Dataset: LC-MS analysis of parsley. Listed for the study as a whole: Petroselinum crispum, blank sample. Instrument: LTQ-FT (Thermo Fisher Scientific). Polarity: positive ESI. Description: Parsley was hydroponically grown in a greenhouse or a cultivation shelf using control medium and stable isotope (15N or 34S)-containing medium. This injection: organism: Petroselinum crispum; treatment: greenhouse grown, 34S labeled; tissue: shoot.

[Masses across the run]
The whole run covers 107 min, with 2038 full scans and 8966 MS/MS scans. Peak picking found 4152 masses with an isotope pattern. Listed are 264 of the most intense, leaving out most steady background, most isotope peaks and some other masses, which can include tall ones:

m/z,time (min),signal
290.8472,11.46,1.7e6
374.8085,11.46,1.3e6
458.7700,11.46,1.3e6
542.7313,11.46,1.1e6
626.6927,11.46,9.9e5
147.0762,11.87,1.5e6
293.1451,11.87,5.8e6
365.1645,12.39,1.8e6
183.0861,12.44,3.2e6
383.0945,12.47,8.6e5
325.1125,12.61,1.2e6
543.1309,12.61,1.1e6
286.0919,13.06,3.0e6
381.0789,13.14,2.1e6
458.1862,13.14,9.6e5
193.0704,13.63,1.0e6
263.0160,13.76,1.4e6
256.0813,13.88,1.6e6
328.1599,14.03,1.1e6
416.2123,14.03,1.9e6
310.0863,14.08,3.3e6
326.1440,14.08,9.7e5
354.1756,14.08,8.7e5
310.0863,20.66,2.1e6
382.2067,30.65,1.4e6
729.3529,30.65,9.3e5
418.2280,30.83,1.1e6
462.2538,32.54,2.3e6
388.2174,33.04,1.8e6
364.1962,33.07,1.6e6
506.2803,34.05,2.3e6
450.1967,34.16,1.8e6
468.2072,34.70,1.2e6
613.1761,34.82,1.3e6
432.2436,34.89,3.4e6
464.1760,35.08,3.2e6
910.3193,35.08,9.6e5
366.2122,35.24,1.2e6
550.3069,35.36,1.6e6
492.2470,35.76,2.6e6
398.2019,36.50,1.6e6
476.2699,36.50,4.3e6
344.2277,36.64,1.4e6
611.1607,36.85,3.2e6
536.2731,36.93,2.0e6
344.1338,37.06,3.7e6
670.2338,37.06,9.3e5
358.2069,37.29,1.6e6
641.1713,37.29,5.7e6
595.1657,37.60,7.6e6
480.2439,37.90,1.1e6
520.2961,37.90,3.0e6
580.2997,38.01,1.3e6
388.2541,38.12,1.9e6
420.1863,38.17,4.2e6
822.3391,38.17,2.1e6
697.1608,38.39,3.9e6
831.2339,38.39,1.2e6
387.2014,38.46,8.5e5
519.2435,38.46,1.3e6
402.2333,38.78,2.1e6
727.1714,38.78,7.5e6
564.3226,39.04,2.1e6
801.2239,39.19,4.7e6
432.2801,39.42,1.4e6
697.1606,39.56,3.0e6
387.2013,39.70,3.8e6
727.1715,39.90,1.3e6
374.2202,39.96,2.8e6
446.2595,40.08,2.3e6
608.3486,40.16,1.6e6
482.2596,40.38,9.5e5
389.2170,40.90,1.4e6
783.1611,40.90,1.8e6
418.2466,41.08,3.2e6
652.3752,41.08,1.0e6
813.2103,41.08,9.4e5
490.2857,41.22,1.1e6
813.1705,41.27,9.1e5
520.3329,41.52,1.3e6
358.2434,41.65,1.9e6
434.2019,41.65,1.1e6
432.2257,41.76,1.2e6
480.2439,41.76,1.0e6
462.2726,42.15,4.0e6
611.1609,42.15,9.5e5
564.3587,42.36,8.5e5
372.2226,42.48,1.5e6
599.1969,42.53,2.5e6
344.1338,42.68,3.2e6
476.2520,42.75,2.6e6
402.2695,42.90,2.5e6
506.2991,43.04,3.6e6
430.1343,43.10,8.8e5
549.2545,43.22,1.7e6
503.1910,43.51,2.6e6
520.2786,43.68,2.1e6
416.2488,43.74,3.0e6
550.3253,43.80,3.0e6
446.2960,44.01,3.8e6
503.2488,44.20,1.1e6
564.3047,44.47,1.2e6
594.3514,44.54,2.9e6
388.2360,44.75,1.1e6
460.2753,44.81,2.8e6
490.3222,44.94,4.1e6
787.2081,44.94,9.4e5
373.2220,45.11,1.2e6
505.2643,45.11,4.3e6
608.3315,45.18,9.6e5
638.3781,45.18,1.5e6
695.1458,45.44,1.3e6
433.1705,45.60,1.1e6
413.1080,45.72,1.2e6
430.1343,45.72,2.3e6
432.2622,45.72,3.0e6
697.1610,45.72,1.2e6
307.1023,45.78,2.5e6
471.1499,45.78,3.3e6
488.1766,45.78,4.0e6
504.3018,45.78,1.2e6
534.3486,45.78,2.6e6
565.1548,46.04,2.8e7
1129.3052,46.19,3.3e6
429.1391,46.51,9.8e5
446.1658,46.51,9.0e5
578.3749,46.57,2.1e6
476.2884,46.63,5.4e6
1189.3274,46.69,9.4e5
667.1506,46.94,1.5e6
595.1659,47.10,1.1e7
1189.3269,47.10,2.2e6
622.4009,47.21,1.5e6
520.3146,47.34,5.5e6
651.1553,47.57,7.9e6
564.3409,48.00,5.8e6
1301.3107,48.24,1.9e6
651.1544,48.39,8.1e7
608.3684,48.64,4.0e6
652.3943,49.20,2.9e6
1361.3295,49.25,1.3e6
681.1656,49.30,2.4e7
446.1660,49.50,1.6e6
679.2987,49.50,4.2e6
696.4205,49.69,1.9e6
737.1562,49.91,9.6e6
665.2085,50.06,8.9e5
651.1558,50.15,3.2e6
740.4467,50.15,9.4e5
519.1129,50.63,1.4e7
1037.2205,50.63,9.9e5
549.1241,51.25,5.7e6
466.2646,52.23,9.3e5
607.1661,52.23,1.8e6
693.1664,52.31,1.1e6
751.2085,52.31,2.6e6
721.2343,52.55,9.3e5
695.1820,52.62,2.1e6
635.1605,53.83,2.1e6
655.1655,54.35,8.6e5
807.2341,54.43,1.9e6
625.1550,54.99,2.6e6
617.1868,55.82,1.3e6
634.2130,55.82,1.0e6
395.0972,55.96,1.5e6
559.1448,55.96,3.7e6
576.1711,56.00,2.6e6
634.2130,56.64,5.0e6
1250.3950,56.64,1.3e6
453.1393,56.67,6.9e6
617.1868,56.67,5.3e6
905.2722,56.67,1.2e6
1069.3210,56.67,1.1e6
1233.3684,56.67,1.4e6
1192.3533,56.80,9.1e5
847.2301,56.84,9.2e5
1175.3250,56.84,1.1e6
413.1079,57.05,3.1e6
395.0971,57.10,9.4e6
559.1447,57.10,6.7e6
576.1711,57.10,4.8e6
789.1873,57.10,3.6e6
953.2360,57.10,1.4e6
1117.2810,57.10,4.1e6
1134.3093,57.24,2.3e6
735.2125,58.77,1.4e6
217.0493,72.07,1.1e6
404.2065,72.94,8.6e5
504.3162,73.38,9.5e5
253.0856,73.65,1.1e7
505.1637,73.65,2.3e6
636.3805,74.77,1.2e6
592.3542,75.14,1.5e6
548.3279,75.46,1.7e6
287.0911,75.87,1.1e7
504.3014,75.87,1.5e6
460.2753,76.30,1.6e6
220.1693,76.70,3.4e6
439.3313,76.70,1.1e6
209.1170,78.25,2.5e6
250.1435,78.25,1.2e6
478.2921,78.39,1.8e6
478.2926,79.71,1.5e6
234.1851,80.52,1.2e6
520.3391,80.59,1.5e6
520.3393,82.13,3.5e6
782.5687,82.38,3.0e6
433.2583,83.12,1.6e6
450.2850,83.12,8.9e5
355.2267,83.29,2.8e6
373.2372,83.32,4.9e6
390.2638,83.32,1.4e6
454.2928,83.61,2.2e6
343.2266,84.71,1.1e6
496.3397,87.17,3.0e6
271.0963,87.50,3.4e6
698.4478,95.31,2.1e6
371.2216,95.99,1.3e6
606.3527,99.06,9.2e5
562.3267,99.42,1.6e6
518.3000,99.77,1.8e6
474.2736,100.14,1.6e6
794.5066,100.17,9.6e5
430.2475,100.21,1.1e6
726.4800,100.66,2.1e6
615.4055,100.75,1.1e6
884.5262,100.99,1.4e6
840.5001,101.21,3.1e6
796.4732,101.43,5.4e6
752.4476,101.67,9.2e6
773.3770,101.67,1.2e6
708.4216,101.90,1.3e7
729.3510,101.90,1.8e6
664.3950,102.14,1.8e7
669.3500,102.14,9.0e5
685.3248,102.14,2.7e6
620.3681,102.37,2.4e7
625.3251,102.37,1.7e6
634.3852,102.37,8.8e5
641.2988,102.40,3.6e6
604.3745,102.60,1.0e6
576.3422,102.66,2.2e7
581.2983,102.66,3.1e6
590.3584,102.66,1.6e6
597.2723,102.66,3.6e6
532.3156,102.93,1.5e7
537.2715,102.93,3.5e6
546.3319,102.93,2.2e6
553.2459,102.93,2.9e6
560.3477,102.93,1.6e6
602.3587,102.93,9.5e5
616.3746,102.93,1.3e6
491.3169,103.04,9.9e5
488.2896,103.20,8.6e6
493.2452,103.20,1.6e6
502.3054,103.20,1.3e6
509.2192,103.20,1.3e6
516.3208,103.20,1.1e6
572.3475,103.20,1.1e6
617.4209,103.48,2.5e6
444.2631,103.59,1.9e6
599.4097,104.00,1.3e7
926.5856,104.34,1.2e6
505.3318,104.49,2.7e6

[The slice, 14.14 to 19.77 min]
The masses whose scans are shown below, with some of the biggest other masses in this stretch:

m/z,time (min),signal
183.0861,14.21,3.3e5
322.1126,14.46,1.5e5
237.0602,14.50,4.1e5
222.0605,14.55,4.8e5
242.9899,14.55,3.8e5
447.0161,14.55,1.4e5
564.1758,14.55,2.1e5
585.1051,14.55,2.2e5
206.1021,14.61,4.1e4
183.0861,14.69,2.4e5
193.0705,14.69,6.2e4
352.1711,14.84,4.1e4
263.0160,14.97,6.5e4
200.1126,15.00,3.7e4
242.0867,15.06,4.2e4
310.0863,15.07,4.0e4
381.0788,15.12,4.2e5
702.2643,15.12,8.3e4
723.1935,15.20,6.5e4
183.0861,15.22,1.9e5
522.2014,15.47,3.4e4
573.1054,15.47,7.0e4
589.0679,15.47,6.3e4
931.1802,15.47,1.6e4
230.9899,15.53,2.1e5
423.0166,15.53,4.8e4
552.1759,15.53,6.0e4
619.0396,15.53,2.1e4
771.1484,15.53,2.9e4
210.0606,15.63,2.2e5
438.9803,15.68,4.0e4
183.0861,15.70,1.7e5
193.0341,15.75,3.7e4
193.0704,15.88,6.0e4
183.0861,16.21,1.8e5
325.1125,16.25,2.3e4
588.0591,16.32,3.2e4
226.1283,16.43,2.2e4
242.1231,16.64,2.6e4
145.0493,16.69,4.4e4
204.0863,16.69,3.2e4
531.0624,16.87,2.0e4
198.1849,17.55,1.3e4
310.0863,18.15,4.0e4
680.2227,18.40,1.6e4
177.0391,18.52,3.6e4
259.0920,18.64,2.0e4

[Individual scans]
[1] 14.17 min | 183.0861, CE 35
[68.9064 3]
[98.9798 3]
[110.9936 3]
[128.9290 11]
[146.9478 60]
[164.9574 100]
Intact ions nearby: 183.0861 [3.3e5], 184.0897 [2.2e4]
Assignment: Best ion formula, uncertain: C6H15O6+. Some main peaks are unassigned, so the spectrum may be mixed.

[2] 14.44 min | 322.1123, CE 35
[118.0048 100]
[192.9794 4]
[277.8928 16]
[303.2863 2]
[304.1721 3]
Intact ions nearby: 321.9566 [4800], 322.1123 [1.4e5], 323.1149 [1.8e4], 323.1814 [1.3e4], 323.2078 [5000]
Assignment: Formula candidates: C12H20NO9+, score 0.26.

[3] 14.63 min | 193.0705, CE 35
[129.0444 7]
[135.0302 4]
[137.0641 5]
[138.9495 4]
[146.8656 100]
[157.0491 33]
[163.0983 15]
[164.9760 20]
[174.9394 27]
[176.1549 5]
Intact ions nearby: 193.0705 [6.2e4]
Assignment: Mass differences fit 2 H2O to 157.0491.

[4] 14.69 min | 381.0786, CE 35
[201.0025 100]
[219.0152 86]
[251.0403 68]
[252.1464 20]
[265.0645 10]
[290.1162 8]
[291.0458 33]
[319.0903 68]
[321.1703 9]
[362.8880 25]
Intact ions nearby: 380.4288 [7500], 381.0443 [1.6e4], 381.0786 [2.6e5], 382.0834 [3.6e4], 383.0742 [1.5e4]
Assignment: Formula candidates: C13H21N2O7S2+, score 0.13.

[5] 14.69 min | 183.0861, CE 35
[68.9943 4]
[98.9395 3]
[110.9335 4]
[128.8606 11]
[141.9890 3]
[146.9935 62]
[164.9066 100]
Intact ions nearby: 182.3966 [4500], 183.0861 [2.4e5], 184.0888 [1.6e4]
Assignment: Best ion formula, uncertain: C6H15O6+. Some main peaks are unassigned, so the spectrum may be mixed.

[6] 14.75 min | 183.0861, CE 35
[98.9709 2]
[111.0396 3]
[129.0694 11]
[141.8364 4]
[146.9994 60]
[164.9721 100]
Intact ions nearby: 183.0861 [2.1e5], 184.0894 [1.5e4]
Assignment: Best ion formula, uncertain: C6H15O6+. Some main peaks are unassigned, so the spectrum may be mixed.

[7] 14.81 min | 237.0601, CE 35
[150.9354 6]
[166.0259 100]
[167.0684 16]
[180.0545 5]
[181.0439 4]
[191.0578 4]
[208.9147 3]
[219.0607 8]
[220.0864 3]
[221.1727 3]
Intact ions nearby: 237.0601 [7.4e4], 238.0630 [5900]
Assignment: Formula candidates: C8H13O8+, score 0.15.

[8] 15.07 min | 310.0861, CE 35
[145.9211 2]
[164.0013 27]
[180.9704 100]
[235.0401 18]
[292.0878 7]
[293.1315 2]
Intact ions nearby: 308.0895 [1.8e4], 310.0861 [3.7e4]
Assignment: Formula candidates: C13H16N3O4S+, score 0.33.

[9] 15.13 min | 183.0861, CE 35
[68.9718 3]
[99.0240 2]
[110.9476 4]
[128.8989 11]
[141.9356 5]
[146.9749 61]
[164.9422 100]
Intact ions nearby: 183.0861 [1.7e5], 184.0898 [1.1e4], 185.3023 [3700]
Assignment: Best ion formula, uncertain: C6H15O6+. Some main peaks are unassigned, so the spectrum may be mixed.

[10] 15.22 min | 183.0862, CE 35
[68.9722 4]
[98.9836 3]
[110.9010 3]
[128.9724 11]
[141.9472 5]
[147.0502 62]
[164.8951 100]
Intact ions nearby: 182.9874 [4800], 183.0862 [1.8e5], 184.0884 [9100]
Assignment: Best ion formula, uncertain: C6H15O6+. Some main peaks are unassigned, so the spectrum may be mixed.

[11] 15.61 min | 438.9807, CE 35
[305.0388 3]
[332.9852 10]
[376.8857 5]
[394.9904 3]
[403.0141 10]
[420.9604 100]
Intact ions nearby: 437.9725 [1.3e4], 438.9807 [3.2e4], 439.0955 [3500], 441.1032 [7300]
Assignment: Reads as inorganic or metal-containing ion. A better scan would help confirm this. Confidence 0.77.

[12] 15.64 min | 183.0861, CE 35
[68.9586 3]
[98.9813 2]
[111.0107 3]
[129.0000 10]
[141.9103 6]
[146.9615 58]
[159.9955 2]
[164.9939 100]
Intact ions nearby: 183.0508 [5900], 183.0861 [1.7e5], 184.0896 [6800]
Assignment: Best ion formula, uncertain: C6H15O6+. Some main peaks are unassigned, so the spectrum may be mixed.

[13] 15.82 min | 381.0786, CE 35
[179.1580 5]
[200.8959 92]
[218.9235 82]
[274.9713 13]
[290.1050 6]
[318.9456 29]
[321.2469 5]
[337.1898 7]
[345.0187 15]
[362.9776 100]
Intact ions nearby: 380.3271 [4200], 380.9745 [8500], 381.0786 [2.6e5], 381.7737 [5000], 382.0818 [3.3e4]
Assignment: Reads as inorganic or metal-containing ion. Confidence 0.65.

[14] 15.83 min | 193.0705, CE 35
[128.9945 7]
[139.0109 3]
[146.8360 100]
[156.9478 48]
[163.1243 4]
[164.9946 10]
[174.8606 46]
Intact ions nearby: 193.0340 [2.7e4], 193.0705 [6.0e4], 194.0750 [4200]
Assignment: Best ion formula, uncertain: C7H13O6+. Some main peaks are unassigned, so the spectrum may be mixed.

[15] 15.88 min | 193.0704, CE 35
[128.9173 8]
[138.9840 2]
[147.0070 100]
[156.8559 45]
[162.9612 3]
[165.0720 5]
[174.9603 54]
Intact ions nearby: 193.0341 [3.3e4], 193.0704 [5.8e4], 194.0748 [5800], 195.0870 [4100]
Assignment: Best ion formula, uncertain: C7H13O6+. A better scan would help confirm this. Some main peaks are unassigned, so the spectrum may be mixed.

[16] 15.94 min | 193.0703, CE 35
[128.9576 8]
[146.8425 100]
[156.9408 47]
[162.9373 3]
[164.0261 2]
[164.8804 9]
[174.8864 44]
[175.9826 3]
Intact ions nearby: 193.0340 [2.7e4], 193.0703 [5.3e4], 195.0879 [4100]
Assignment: Best ion formula, uncertain: C7H13O6+. A better scan would help confirm this. Some main peaks are unassigned, so the spectrum may be mixed.

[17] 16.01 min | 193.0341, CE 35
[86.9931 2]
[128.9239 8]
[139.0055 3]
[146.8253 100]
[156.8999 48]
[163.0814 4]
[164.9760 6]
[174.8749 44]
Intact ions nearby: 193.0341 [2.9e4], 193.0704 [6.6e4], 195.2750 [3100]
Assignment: Reads as inorganic or metal-containing ion. Confidence 0.65. The spectrum may be mixed.

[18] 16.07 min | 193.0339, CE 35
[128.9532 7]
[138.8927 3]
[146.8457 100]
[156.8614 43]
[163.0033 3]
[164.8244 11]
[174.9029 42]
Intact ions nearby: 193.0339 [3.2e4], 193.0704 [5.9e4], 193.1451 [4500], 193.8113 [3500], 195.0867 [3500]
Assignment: Reads as inorganic or metal-containing ion. Confidence 0.65. The spectrum may be mixed.

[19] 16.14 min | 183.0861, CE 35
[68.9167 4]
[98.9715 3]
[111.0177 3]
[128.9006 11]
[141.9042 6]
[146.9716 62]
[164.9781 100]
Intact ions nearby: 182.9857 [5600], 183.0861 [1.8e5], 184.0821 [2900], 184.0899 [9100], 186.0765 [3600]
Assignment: Best ion formula, uncertain: C6H15O6+. Some main peaks are unassigned, so the spectrum may be mixed.

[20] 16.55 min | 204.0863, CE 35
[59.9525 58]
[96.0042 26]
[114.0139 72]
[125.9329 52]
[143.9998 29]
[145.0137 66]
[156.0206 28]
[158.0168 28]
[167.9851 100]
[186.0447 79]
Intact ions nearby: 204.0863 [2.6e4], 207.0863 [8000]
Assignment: Mass differences fit C3H9N to 145.0137.

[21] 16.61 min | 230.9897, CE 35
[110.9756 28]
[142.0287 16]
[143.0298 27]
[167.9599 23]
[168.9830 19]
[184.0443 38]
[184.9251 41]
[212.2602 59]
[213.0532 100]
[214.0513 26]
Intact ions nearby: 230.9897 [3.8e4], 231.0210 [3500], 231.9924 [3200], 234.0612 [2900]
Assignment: No annotation.

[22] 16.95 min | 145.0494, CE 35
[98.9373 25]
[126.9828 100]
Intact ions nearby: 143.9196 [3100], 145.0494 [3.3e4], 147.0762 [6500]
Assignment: Best ion formula, uncertain: C6H9O4+. Some main peaks are unassigned, so the spectrum may be mixed.

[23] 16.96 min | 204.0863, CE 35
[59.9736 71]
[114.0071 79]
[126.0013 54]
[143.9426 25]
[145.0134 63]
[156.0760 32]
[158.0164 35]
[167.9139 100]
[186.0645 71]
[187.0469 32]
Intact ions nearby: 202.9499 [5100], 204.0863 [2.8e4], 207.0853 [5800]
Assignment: Mass differences fit C3H9N to 145.0134.

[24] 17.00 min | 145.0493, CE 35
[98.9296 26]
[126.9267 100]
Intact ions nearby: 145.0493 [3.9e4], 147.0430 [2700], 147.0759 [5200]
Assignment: Best ion formula, uncertain: C6H9O4+. A better scan would help confirm this. Some main peaks are unassigned, so the spectrum may be mixed.

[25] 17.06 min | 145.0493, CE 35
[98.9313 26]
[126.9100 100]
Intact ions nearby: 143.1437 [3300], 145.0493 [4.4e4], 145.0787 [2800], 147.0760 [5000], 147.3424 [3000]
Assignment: Best ion formula, uncertain: C6H9O4+. Some main peaks are unassigned, so the spectrum may be mixed.

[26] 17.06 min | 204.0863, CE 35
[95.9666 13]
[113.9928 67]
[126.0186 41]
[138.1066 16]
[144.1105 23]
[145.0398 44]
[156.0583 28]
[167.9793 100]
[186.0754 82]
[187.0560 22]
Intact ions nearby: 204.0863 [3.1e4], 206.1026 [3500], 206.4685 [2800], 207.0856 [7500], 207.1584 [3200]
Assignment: Best ion formula, uncertain: C8H14NO5+. Some main peaks are unassigned, so the spectrum may be mixed.

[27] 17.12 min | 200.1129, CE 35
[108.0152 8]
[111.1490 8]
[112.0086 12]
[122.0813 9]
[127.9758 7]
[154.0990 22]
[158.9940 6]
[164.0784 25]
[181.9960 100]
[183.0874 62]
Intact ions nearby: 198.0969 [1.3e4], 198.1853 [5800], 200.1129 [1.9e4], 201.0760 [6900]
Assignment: Mass differences fit NH3 to 183.0874.

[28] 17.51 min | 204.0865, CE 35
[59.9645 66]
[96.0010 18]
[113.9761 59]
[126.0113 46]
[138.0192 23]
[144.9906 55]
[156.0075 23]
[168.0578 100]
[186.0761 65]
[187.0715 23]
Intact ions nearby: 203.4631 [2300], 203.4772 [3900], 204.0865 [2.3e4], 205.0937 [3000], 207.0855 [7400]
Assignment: Best ion formula, uncertain: C8H14NO5+. Some main peaks are unassigned, so the spectrum may be mixed.

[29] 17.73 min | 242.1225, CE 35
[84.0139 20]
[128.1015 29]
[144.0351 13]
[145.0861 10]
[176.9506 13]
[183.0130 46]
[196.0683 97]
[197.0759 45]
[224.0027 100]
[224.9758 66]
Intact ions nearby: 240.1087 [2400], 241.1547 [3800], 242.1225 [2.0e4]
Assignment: Unknown.

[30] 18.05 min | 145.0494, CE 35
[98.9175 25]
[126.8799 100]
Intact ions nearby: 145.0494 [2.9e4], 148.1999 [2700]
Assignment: Best ion formula, uncertain: C6H9O4+. Some main peaks are unassigned, so the spectrum may be mixed.

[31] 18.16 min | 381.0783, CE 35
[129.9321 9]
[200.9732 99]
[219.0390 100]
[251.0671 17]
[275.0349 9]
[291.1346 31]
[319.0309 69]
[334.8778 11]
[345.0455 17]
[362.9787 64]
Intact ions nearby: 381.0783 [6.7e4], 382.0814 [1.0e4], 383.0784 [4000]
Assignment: Formula candidates: C13H23N2O5P2S+, score 0.25.

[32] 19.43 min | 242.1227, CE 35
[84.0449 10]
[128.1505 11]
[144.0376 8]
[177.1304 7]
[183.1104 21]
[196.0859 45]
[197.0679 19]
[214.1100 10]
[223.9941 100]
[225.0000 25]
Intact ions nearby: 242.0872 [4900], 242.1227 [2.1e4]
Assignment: No annotation.

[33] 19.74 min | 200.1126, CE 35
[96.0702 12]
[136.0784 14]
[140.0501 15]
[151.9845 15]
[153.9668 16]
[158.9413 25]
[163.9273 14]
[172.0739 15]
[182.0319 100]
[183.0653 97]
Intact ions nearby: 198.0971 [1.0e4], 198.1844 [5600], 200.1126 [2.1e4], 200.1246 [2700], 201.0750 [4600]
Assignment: Not annotated.

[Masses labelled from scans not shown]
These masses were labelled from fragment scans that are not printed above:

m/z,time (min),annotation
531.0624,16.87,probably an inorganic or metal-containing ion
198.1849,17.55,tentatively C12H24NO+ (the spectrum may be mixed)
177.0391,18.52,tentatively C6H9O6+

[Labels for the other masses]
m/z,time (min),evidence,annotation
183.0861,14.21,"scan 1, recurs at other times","tentatively C6H15O6+ (the spectrum may be mixed) (perhaps background, or a peak's tail)"
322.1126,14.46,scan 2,unlabelled
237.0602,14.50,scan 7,unlabelled
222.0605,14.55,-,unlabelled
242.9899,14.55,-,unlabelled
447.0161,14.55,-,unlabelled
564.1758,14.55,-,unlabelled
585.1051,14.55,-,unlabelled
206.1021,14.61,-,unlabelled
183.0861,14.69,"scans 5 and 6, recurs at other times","tentatively C6H15O6+ (the spectrum may be mixed) (perhaps background, or a peak's tail)"
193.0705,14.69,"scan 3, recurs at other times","unlabelled (perhaps background, or a peak's tail)"
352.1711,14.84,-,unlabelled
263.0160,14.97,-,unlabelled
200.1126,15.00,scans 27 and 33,unlabelled
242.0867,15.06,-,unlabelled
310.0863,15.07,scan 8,unlabelled
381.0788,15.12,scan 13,probably an inorganic or metal-containing ion
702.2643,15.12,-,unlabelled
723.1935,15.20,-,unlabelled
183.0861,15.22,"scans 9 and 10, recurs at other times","tentatively C6H15O6+ (the spectrum may be mixed) (perhaps background, or a peak's tail)"
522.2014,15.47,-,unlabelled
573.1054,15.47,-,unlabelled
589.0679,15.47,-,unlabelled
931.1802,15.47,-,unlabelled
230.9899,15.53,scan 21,unlabelled
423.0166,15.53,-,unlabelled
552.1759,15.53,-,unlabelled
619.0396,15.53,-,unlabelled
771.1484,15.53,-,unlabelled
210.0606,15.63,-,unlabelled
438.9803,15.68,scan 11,probably an inorganic or metal-containing ion
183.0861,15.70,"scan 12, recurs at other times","tentatively C6H15O6+ (the spectrum may be mixed) (perhaps background, or a peak's tail)"
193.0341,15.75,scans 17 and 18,probably an inorganic or metal-containing ion
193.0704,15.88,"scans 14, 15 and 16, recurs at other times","tentatively C7H13O6+ (the spectrum may be mixed) (perhaps background, or a peak's tail)"
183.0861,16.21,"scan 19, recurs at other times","tentatively C6H15O6+ (the spectrum may be mixed) (perhaps background, or a peak's tail)"
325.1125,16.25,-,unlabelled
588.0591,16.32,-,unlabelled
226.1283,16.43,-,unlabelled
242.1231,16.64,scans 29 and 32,unlabelled
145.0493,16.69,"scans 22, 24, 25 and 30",tentatively C6H9O4+ (the spectrum may be mixed)
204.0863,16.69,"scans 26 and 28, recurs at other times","tentatively C8H14NO5+ (the spectrum may be mixed) (perhaps background, or a peak's tail)"
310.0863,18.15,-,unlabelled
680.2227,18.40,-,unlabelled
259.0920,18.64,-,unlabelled